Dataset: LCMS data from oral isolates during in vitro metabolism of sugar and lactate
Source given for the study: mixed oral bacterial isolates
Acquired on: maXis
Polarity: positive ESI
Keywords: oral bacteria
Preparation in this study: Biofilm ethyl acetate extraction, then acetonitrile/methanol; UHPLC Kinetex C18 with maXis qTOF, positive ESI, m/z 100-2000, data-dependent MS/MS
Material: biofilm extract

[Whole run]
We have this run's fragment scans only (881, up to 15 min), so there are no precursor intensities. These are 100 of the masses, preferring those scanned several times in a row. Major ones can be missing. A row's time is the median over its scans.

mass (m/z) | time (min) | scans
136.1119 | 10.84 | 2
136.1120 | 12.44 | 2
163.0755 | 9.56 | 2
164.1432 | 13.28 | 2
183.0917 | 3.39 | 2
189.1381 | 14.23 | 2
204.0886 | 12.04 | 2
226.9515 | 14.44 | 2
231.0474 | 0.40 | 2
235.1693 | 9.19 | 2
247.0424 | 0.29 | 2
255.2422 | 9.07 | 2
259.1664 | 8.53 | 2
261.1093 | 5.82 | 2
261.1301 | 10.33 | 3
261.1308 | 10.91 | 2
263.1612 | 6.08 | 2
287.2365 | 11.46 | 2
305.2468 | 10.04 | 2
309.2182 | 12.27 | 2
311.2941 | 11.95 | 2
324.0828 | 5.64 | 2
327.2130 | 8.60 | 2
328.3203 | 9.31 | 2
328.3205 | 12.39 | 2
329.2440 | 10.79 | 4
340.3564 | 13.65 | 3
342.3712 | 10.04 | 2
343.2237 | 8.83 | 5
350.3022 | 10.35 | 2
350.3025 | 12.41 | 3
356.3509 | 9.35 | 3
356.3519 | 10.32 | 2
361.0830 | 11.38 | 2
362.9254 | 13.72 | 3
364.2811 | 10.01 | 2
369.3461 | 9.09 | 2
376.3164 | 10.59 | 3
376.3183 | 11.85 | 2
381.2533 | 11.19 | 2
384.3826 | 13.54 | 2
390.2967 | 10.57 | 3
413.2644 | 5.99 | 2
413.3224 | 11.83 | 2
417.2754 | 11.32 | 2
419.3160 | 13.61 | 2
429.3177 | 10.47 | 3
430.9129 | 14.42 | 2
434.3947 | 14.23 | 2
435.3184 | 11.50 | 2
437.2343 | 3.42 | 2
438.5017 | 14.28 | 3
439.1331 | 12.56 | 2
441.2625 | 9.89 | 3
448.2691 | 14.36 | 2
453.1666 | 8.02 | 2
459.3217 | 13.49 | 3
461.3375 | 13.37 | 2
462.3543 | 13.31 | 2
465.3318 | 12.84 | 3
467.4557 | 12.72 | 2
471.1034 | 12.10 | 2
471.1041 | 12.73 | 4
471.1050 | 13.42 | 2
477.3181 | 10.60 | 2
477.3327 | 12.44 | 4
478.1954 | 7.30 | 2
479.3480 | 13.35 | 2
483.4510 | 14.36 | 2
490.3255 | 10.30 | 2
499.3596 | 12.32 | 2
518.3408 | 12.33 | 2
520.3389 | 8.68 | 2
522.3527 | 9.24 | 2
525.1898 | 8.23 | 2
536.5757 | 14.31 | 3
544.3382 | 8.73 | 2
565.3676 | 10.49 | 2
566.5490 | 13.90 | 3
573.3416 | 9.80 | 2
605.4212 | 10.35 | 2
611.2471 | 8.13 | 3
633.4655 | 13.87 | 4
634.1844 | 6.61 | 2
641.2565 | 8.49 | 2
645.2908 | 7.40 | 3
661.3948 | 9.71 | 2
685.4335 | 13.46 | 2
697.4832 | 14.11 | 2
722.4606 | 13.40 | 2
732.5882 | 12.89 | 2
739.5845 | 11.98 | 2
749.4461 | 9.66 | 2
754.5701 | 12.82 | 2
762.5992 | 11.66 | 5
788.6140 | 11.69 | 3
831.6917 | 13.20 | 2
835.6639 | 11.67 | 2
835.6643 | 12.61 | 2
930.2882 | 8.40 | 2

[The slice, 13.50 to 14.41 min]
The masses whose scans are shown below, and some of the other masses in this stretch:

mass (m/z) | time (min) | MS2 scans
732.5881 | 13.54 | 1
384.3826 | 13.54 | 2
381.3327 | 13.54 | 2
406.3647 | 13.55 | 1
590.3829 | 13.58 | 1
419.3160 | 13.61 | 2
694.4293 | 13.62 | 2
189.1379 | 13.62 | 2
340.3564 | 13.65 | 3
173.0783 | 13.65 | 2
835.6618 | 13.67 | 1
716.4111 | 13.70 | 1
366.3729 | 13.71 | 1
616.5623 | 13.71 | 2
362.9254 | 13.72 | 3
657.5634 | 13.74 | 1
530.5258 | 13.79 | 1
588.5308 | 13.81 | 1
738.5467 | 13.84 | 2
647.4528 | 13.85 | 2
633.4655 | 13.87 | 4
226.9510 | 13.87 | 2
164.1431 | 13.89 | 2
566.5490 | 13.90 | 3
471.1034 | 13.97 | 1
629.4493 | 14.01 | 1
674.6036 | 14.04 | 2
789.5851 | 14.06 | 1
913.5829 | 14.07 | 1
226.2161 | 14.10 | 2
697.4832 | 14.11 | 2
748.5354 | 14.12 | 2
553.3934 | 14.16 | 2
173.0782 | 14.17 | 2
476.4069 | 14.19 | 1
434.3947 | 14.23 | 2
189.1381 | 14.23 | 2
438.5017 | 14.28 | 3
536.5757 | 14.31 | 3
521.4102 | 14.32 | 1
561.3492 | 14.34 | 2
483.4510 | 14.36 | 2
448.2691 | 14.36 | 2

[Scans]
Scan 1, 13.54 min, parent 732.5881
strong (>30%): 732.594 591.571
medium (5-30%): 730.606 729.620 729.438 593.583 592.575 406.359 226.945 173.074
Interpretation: Best ion formula, uncertain: C41H83NO7P+. A better scan would help confirm this.

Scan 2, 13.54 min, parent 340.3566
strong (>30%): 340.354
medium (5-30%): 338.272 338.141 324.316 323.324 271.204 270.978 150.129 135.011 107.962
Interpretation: Best ion formula, uncertain: C22H46NO+. A better scan would help confirm this.

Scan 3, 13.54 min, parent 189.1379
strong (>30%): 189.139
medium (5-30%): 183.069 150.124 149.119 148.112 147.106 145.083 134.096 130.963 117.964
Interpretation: Ion formula C12H17N2+; adduct and structure open. A better scan would help confirm this.
Peaks: 134.096 = C9H12N+ loss of C3H5N | 148.112 = C10H14N+ loss of C2H3N | 189.139 = C12H17N2+ precursor

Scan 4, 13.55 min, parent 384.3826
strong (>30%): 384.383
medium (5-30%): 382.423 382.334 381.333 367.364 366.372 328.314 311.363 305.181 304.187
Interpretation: Best ion formula, uncertain: C24H50NO2+. A better scan would help confirm this.

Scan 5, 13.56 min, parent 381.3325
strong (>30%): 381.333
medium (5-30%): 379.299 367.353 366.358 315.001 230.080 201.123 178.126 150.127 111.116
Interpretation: By mass alone: 111.116 C8H15+.

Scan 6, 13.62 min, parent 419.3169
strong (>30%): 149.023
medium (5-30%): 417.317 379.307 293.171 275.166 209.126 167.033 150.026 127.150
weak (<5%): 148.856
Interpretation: Best ion formula, uncertain: C26H43O4+.
Peaks: 149.023 = C8H5O3+ | 167.033 = C8H7O4+ | 275.166 = C17H23O3+ loss of C9H20O | 293.171 = C17H25O4+ loss of C9H18

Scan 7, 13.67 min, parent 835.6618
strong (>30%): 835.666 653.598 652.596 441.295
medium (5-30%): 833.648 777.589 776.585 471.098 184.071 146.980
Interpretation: Best ion formula, uncertain: C47H93N2NaO6P+. Another ion of the same compound would help confirm this.

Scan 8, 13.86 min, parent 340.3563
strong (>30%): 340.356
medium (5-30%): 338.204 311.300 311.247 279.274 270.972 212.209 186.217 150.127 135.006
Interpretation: Best ion formula, uncertain: C22H46NO+. A better scan would help confirm this.

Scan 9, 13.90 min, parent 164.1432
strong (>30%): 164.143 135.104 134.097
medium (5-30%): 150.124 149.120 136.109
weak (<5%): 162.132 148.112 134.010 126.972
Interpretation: Likely formula C11H17N ([M+H]+, ion C11H18N+). A better scan would help confirm this.
Peaks: 134.097 = C9H12N+ loss of C2H6 | 148.112 = C10H14N+ loss of CH4 | 164.143 = C11H18N+ precursor

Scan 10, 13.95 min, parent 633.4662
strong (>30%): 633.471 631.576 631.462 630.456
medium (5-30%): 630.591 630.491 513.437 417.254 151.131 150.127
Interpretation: No annotation.

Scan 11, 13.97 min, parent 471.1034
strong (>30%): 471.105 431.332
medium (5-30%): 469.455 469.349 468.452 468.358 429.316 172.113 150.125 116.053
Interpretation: Unassigned.

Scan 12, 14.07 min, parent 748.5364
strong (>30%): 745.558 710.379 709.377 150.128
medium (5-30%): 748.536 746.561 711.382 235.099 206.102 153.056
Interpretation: By mass alone: 150.128 C10H16N+.

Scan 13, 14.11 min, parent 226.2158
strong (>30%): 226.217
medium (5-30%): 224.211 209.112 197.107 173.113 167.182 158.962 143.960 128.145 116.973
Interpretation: Best ion formula, uncertain: C14H28NO+. A better scan would help confirm this.

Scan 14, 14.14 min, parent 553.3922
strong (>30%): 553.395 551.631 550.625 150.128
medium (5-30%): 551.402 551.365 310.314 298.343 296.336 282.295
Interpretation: By mass alone: 150.128 C10H16N+.

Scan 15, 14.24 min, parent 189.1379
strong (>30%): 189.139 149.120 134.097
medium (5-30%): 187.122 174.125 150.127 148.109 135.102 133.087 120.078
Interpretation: Ion formula C12H17N2+; adduct and structure open. A better scan would help confirm this.
Peaks: 134.097 = C9H12N+ loss of C3H5N | 150.127 = C10H16N+ loss of C2HN | 189.139 = C12H17N2+ precursor

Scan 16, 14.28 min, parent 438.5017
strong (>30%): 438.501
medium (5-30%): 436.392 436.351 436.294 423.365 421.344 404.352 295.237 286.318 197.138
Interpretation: Best ion formula, uncertain: C30H64N+. A better scan would help confirm this.

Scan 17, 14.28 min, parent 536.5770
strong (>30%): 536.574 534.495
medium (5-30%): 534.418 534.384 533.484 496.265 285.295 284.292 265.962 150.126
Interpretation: Best ion formula, uncertain: C36H74NO+. A better scan would help confirm this.

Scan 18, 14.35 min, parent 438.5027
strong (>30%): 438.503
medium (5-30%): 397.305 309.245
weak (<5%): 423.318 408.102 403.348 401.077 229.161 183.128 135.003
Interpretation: Best ion formula, uncertain: C30H64N+. A better scan would help confirm this.

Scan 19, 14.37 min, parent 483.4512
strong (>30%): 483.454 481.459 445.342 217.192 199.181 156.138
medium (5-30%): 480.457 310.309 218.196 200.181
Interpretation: Likely formula C29H58N2O3 ([M+H]+, ion C29H59N2O3+). A better scan would help confirm this.
Peaks: 156.138 = C9H18NO+ | 199.181 = C11H23N2O+ | 217.192 = C11H25N2O2+ | 310.309 = C20H40NO+ loss of C9H19NO2 | 483.454 = C29H59N2O3+ precursor

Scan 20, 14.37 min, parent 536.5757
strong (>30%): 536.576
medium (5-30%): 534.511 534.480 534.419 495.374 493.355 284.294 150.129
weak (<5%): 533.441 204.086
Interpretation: Best ion formula, uncertain: C36H74NO+. A better scan would help confirm this.

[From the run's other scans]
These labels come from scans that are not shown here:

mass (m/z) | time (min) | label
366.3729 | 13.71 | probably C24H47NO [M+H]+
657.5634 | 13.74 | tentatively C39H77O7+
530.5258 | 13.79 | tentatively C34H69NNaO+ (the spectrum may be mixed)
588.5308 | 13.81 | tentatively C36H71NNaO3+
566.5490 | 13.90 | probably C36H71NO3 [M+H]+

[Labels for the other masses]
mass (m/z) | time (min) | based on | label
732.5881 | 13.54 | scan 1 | tentatively C41H83NO7P+
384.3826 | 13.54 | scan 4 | tentatively C24H50NO2+
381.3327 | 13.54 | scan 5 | unassigned
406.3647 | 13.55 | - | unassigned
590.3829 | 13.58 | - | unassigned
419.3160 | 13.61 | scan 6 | tentatively C26H43O4+
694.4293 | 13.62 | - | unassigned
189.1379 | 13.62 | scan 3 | probably C12H17N2+
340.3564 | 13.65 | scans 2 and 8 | tentatively C22H46NO+
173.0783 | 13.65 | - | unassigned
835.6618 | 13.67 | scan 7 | tentatively C47H93N2NaO6P+
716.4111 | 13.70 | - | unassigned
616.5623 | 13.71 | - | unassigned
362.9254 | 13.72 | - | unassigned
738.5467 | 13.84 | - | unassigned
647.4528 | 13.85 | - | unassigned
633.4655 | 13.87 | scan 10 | unassigned
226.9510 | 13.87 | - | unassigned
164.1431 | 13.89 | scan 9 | probably C11H17N [M+H]+
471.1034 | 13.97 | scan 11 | unassigned
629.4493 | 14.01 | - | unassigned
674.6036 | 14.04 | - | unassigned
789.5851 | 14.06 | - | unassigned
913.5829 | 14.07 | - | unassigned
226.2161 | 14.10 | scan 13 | tentatively C14H28NO+
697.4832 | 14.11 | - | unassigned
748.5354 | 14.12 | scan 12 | unassigned
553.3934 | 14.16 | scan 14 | unassigned
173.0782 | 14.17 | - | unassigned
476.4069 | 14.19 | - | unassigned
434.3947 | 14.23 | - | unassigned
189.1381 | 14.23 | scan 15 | probably C12H17N2+
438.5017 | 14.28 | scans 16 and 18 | tentatively C30H64N+
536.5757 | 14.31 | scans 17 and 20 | tentatively C36H74NO+
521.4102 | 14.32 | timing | probably [M+K]+ of the molecule that gives 483.4510 (C29H58N2O3)
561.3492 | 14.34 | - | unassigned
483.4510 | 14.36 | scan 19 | probably C29H58N2O3 [M+H]+
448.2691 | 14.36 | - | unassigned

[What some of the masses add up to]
- At 14.36 min, 2 masses probably come from one molecule, C29H58N2O3: 483.4510 [M+H]+ and 521.4102 [M+K]+.